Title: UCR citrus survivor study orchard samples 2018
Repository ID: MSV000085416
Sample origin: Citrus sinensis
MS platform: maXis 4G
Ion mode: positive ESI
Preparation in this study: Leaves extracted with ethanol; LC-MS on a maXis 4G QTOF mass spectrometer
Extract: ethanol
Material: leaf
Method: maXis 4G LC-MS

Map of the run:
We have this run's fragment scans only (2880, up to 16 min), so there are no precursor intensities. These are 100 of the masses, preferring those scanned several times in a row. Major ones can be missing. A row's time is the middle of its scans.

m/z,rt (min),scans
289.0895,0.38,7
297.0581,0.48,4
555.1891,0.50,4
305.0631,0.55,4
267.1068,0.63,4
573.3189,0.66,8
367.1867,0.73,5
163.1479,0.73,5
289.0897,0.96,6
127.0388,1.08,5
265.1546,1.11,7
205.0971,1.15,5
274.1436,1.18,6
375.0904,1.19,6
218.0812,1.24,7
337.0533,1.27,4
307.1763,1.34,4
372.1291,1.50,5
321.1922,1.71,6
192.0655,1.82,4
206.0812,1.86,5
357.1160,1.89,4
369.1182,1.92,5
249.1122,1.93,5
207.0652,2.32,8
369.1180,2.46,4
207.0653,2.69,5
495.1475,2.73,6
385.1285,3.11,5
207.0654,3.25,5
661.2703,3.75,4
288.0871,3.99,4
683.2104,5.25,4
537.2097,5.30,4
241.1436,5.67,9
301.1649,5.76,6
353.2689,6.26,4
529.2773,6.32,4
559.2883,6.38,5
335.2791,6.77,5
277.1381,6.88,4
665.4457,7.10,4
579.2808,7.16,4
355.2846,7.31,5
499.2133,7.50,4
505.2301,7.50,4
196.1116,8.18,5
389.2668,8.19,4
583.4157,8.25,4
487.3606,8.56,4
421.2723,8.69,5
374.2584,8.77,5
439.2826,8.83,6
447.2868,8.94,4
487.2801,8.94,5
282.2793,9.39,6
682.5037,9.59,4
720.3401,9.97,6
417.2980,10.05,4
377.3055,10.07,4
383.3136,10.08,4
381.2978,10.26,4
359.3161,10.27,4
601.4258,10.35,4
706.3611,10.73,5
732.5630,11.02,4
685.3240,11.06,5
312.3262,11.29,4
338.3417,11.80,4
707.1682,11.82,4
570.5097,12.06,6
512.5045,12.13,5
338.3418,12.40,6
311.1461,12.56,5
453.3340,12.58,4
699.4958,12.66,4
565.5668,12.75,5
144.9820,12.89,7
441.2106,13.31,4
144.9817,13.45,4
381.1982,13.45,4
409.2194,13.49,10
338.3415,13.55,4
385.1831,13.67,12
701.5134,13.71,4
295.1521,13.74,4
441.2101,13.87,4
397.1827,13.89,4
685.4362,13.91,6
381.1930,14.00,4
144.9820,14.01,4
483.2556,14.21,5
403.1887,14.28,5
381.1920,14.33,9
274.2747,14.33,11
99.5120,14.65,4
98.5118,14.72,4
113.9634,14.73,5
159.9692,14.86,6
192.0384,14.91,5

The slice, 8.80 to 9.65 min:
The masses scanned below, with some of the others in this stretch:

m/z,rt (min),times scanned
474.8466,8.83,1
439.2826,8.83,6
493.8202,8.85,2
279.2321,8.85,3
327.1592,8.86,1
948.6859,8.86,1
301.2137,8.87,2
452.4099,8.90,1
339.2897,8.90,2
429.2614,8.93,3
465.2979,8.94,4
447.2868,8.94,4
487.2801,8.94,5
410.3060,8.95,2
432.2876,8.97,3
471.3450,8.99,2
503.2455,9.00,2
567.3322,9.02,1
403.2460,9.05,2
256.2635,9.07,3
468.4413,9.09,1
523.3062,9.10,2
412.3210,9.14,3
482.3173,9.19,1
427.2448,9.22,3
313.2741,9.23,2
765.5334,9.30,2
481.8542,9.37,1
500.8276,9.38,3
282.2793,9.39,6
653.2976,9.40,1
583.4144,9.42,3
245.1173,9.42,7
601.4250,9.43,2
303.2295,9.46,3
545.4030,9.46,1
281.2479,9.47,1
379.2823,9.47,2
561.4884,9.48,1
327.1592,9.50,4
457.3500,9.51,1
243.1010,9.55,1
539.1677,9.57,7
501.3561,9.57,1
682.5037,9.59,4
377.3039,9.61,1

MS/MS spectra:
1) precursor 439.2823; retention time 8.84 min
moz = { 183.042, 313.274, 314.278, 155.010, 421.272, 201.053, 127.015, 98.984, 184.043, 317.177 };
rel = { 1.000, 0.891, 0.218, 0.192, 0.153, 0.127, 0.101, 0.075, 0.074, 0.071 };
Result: [M+H]+ of C21H43O7P; a weak lead is CCCCCCCCCCCCCCCC(=O)OCC(O)COP(=O)(O)OCC or something close to it. Class: Glycerophospholipids.
Fragment ions: 98.984 = H4O4P+ | 127.015 = C2H8O4P+ | 155.010 = C3H8O5P+ | 183.042 = C5H12O5P+ | 201.053 = C5H14O6P+ | 313.274 = C19H37O3+ | 421.272 = C21H42O6P+ (loss of H2O)

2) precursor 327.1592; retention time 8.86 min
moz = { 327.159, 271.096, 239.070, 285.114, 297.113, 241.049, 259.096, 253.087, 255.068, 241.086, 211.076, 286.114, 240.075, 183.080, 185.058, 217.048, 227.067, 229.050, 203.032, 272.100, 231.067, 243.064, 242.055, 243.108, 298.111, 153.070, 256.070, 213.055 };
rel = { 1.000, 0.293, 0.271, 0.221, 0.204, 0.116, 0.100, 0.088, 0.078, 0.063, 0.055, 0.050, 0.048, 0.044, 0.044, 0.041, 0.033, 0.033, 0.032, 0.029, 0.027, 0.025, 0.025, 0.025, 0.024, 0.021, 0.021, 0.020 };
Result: Ion C20H23O4+, likely [M+H]+ of C20H22O4; structure open.
Candidates for C20H22O4 [M+H]+, with the chance of each: Dentatin, C=CC(C)(C)c1c2c(c(OC)c3ccc(=O)oc13)C=CC(C)(C)O2 (0.29) | C=CC(C)(C)c1c(OC)c2c(c3ccc(=O)oc13)OC(C)(C)C=C2 (0.17) | something else (0.54)
Fragment ions: 153.070 = C12H9+ | 183.080 = C13H11O+ | 211.076 = C14H11O2+ | 213.055 = C13H9O3+ | 229.050 = C13H9O4+ (loss of C7H14) | 239.070 = C15H11O3+ (loss of C5H12O) | 241.049 = C14H9O4+ (loss of C6H14) | 241.086 = C15H13O3+ (loss of C5H10O) | 243.064 = C14H11O4+ (loss of C6H12) | 259.096 = C15H15O4+ (loss of C5H8) | 271.096 = C16H15O4+ (loss of C4H8) | 297.113 = C18H17O4+ (loss of C2H6)

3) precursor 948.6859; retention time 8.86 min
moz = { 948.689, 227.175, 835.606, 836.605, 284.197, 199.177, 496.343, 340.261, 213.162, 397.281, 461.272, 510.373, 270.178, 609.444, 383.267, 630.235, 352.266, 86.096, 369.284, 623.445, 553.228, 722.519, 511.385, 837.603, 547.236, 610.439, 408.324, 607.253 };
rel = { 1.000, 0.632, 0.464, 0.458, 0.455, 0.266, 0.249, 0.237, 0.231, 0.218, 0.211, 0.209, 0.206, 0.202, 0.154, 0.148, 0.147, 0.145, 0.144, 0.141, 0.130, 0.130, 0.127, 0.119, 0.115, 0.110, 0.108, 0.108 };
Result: Ion formula probably C49H90N9O9+.
Fragment ions: 86.096 = C5H12N+ | 227.175 = C12H23N2O2+ | 284.197 = C14H26N3O3+ | 352.266 = C13H34N7O4+ | 369.284 = C17H35N7O2+• | 461.272 = C19H37N6O7+ | 623.445 = C27H59N8O8+ | 835.606 = C48H79N6O6+ | 837.603 = C44H81N6O9+ | 948.689 = C49H90N9O9+ (precursor)

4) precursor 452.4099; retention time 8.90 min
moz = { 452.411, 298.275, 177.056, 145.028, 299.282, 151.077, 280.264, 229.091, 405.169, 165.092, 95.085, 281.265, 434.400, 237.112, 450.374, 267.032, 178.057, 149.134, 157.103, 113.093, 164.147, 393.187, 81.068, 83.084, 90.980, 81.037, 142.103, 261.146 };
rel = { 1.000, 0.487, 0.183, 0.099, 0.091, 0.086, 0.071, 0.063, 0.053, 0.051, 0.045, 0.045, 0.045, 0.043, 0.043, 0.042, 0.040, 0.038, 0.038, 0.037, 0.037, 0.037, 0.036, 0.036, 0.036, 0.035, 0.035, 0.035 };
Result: Composition C28H54NO3+; not identified further.
Fragment ions: 95.085 = C7H11+ | 165.092 = C10H13O2+ | 280.264 = C18H34NO+ | 298.275 = C18H36NO2+ | 434.400 = C28H52NO2+ (loss of H2O) | 452.411 = C28H54NO3+ (precursor)

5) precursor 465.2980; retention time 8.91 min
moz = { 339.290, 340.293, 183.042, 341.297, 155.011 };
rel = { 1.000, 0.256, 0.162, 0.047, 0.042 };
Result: Ion C23H46O7P+, likely [M+H]+ of C23H45O7P; structure open. Class: Glycerophospholipids.
Candidates for C23H45O7P [M+H]+, with the chance of each: CCCCCCCCC=CCCCCCCCC(=O)OCC(O)COP(=O)(O)OCC (0.48) | CCCCCCCCC=CCCCCCCCC(=O)OCC(O)COP(=O)(OC)OC (0.19) | something else (0.33)
Fragment ions: 155.011 = C3H8O5P+ | 183.042 = C5H12O5P+ | 339.290 = C21H39O3+

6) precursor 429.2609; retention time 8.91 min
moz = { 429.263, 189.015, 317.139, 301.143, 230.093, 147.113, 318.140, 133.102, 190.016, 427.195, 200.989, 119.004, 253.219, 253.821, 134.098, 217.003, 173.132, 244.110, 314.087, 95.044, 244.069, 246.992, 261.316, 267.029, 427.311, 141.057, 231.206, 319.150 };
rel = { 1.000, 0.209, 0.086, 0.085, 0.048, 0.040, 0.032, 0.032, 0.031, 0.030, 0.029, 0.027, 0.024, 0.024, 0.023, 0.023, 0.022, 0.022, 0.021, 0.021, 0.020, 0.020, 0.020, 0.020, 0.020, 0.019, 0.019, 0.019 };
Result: Ion formula probably C24H38NaO5+.

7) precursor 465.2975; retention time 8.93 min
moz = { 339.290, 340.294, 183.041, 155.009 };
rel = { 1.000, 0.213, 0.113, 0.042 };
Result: Ion C23H46O7P+, likely [M+H]+ of C23H45O7P; structure open. Class: Glycerophospholipids.
Candidates for C23H45O7P [M+H]+, with the chance of each: CCCCCCCCC=CCCCCCCCC(=O)OCC(O)COP(=O)(O)OCC (0.48) | CCCCCCCCC=CCCCCCCCC(=O)OCC(O)COP(=O)(OC)OC (0.19) | something else (0.33)
Fragment ions: 183.041 = C5H12O5P+ | 339.290 = C21H39O3+

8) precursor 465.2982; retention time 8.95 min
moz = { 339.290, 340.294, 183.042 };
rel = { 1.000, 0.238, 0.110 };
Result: Ion C23H46O7P+, likely [M+H]+ of C23H45O7P; structure open. Class: Glycerophospholipids.
Candidates for C23H45O7P [M+H]+, with the chance of each: CCCCCCCCC=CCCCCCCCC(=O)OCC(O)COP(=O)(O)OCC (0.48) | CCCCCCCCC=CCCCCCCCC(=O)OCC(O)COP(=O)(OC)OC (0.19) | something else (0.33)
Fragment ions: 183.042 = C5H12O5P+ | 339.290 = C21H39O3+

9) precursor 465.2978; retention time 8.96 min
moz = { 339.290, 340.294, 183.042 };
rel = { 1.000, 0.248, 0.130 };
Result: Ion C23H46O7P+, likely [M+H]+ of C23H45O7P; structure open. Class: Glycerophospholipids.
Candidates for C23H45O7P [M+H]+, with the chance of each: CCCCCCCCC=CCCCCCCCC(=O)OCC(O)COP(=O)(O)OCC (0.48) | CCCCCCCCC=CCCCCCCCC(=O)OCC(O)COP(=O)(OC)OC (0.19) | something else (0.33)
Fragment ions: 183.042 = C5H12O5P+ | 339.290 = C21H39O3+

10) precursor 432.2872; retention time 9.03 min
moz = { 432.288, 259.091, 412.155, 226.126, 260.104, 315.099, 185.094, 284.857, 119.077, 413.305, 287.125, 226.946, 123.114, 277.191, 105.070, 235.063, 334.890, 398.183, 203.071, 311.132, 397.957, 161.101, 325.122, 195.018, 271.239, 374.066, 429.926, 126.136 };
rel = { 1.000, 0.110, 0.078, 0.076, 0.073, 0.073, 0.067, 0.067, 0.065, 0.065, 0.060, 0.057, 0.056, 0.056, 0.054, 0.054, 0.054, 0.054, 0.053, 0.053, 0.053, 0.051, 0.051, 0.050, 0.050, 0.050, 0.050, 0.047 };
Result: Composition C27H39NNaO2+; not identified further. Another ion of the same compound would help confirm this.

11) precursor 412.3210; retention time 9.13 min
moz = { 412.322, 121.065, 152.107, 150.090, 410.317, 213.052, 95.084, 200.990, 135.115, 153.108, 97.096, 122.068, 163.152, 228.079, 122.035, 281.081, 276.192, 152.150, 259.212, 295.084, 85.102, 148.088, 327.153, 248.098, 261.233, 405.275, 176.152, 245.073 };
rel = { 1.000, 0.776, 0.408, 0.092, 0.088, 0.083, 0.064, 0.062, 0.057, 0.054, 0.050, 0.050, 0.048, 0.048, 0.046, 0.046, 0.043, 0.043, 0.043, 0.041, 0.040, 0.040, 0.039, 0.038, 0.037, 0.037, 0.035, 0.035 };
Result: Composition C27H42NO2+; not identified further. Class: Phenol ethers.
Fragment ions: 85.102 = C6H13+ | 121.065 = C8H9O+ | 152.107 = C9H14NO+

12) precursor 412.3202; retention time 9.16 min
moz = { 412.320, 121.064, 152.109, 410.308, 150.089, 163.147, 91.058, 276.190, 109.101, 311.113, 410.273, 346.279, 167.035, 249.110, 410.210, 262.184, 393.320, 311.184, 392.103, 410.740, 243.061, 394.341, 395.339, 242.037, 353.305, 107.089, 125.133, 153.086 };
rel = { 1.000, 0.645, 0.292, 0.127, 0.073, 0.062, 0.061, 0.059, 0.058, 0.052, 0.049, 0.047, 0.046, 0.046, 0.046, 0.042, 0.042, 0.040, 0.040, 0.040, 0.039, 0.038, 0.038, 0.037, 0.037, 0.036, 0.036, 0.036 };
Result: Composition C27H42NO2+; not identified further. Class: Phenol ethers.
Fragment ions: 109.101 = C8H13+ | 121.064 = C8H9O+ | 125.133 = C9H17+ | 412.320 = C27H42NO2+ (precursor)

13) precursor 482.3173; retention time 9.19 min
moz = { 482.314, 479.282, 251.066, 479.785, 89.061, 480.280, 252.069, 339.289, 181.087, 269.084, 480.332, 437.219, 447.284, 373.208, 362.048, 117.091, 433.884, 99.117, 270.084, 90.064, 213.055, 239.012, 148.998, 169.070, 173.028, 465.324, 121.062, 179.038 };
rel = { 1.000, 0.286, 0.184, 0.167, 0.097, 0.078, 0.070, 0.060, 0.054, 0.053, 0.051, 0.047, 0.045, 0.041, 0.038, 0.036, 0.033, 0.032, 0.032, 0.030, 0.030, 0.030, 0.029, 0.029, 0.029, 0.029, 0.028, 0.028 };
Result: Small ions: 117.091 C6H13O2+, 99.117 C7H15+.

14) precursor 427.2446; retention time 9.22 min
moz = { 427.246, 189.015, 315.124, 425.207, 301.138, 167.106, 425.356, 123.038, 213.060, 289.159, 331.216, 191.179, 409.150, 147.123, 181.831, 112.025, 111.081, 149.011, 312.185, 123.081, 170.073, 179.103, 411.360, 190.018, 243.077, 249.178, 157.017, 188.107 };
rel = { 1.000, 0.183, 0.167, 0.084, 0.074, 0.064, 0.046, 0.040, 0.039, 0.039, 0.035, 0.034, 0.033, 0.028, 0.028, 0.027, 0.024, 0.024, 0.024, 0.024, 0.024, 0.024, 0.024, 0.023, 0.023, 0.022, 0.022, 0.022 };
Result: Ion formula probably C24H36NaO5+. This scan alone may not settle the call.

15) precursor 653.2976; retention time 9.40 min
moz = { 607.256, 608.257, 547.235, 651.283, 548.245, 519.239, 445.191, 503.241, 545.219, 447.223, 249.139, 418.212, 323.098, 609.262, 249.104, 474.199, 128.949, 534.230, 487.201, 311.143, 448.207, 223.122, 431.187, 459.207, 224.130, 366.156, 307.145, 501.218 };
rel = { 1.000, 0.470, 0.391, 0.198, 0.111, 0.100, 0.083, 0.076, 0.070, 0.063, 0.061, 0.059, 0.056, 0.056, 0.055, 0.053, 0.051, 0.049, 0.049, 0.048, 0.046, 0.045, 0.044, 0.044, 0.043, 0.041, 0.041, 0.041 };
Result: Ion C37H41N4O7+, likely [M+H]+ of C37H40N4O7; structure open. Class: Tetrapyrroles and derivatives.
Fragment ions: 249.139 = C17H17N2+ | 307.145 = C19H19N2O2+ | 311.143 = C23H19O+ | 323.098 = C13H15N4O6+ | 366.156 = C18H24NO7+ | 418.212 = C25H28N3O3+ | 445.191 = C30H25N2O2+ | 447.223 = C22H31N4O6+ | 459.207 = C31H27N2O2+ | 487.201 = C32H27N2O3+ | 501.218 = C33H29N2O3+ | 534.230 = C34H32NO5+ | 547.235 = C33H31N4O4+ | 548.245 = C35H34NO5+ | 607.256 = C35H35N4O6+ (loss of C2H6O)

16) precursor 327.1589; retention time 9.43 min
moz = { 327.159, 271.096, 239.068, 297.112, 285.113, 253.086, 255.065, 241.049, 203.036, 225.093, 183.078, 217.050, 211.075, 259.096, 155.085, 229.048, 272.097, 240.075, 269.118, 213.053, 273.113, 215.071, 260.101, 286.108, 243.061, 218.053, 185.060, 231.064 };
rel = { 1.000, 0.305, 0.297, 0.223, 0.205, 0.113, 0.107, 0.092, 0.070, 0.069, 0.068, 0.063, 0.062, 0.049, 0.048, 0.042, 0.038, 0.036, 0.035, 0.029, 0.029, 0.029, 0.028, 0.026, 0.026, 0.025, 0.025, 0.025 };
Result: Ion C20H23O4+, likely [M+H]+ of C20H22O4; structure open.
Candidates for C20H22O4 [M+H]+, with the chance of each: Dentatin, C=CC(C)(C)c1c2c(c(OC)c3ccc(=O)oc13)C=CC(C)(C)O2 (0.29) | C=CC(C)(C)c1c(OC)c2c(c3ccc(=O)oc13)OC(C)(C)C=C2 (0.17) | something else (0.54)
Fragment ions: 155.085 = C12H11+ | 185.060 = C12H9O2+ | 211.075 = C14H11O2+ | 217.050 = C12H9O4+ | 231.064 = C13H11O4+ (loss of C7H12) | 241.049 = C14H9O4+ (loss of C6H14) | 253.086 = C16H13O3+ (loss of C4H10O) | 255.065 = C15H11O4+ (loss of C5H12) | 259.096 = C15H15O4+ (loss of C5H8) | 269.118 = C17H17O3+ (loss of C3H6O) | 271.096 = C16H15O4+ (loss of C4H8) | 285.113 = C17H17O4+ (loss of C3H6) | 297.112 = C18H17O4+ (loss of C2H6) | 327.159 = C20H23O4+ (precursor)

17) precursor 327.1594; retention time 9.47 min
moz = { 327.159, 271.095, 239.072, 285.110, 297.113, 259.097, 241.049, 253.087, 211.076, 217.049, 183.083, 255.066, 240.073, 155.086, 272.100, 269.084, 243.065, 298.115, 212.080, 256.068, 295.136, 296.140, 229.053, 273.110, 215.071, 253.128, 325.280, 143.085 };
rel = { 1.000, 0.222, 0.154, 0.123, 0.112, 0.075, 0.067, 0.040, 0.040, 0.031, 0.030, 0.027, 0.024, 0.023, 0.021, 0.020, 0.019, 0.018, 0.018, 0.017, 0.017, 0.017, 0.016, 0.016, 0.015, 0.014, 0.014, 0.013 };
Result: Ion C20H23O4+, likely [M+H]+ of C20H22O4; structure open.
Candidates for C20H22O4 [M+H]+, with the chance of each: Dentatin, C=CC(C)(C)c1c2c(c(OC)c3ccc(=O)oc13)C=CC(C)(C)O2 (0.29) | C=CC(C)(C)c1c(OC)c2c(c3ccc(=O)oc13)OC(C)(C)C=C2 (0.17) | something else (0.54)
Fragment ions: 143.085 = C11H11+ | 155.086 = C12H11+ | 211.076 = C14H11O2+ | 215.071 = C13H11O3+ | 217.049 = C12H9O4+ | 241.049 = C14H9O4+ (loss of C6H14) | 243.065 = C14H11O4+ (loss of C6H12) | 253.087 = C16H13O3+ (loss of C4H10O) | 259.097 = C15H15O4+ (loss of C5H8) | 271.095 = C16H15O4+ (loss of C4H8) | 297.113 = C18H17O4+ (loss of C2H6) | 327.159 = C20H23O4+ (precursor)

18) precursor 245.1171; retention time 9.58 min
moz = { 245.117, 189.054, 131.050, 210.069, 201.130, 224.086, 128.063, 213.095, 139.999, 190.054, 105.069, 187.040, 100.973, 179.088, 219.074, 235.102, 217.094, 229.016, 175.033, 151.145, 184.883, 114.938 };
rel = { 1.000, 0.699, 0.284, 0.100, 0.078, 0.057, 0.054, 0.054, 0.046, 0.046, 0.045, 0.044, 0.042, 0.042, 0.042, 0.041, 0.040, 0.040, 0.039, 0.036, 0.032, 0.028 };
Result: Osthole, COc1ccc2ccc(=O)oc2c1CC=C(C)C or a close isomer (C15H16O3, [M+H]+). Class: Coumarins and derivatives.
Candidates for C15H16O3 [M+H]+, with the chance of each: Osthole, COc1ccc2ccc(=O)oc2c1CC=C(C)C (0.43) | 7-methoxy-8-pent-2-enylchromen-2-one, CCC=CCc1c(OC)ccc2ccc(=O)oc12 (0.03) | something else (0.54)
Fragment ions: 105.069 = C8H9+ | 131.050 = C9H7O+ | 189.054 = C11H9O3+ (loss of C4H8) | 245.117 = C15H17O3+ (precursor)

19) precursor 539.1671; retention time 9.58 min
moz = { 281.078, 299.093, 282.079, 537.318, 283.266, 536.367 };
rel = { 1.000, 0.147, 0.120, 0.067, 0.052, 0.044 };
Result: Composition C30H28NaO8+; not identified further.
Fragment ions: 281.078 = C15H14NaO4+

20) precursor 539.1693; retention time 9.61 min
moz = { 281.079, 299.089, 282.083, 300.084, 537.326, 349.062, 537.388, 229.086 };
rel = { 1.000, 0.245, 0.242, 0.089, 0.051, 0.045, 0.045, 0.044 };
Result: Composition C30H28NaO8+; not identified further.
Fragment ions: 229.086 = C14H13O3+ | 281.079 = C15H14NaO4+ | 299.089 = C15H16NaO5+

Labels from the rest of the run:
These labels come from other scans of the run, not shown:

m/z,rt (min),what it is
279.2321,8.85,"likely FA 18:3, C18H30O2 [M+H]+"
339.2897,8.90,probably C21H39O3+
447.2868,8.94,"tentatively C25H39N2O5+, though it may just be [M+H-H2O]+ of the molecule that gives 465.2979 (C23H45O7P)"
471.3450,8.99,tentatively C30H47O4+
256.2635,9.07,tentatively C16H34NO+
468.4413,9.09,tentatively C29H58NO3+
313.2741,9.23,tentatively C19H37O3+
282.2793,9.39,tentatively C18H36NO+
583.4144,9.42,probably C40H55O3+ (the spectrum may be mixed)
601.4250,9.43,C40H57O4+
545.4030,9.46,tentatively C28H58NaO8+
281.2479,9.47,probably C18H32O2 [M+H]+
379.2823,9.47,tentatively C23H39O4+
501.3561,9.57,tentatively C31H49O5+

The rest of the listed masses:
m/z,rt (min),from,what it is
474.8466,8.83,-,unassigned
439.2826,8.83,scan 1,"tentatively CCCCCCCCCCCCCCCC(=O)OCC(O)COP(=O)(O)OCC or an isomer, C21H43O7P [M+H]+"
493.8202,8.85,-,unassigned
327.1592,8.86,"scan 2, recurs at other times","probably C20H22O4 [M+H]+ (perhaps background, or a peak's tail)"
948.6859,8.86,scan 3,tentatively C49H90N9O9+
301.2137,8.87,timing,probably [M+Na]+ of the molecule that gives 279.2321 (likely FA 18:3)
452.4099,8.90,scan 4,C28H54NO3+
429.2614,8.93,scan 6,tentatively C24H38NaO5+
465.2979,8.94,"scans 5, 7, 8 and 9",probably C23H45O7P [M+H]+
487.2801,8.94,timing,probably [M+Na]+ of the molecule that gives 465.2979 (C23H45O7P)
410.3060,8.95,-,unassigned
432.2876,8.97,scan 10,probably C27H39NNaO2+
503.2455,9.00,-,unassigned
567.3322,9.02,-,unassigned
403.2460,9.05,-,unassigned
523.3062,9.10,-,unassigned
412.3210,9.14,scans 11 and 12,C27H42NO2+
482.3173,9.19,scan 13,unassigned
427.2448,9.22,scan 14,tentatively C24H36NaO5+
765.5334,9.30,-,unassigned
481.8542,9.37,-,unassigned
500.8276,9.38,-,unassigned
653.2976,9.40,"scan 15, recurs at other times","probably C37H40N4O7 [M+H]+ (perhaps background, or a peak's tail)"
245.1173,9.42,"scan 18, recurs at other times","Osthole or an isomer, C15H16O3 [M+H]+ (perhaps background, or a peak's tail)"
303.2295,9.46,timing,probably [M+Na]+ of the molecule that gives 281.2479 (C18H32O2)
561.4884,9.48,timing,probably [2M+H]+ of the molecule that gives 281.2479 (C18H32O2)
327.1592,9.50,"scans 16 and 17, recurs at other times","probably C20H22O4 [M+H]+ (perhaps background, or a peak's tail)"
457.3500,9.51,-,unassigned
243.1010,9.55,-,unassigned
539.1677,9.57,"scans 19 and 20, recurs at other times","C30H28NaO8+ (perhaps background, or a peak's tail)"
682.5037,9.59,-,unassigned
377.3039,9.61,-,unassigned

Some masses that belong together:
- At 8.85 min, 2 masses probably come from one molecule, likely FA 18:3 (C18H30O2): 279.2321 [M+H]+ and 301.2137 [M+Na]+.
- At 8.94 min, 2 masses probably come from one molecule, C23H45O7P: 465.2979 [M+H]+ and 487.2801 [M+Na]+.
- At 9.47 min, 3 masses probably come from one molecule, C18H32O2: 281.2479 [M+H]+, 303.2295 [M+Na]+ and 561.4884 [2M+H]+.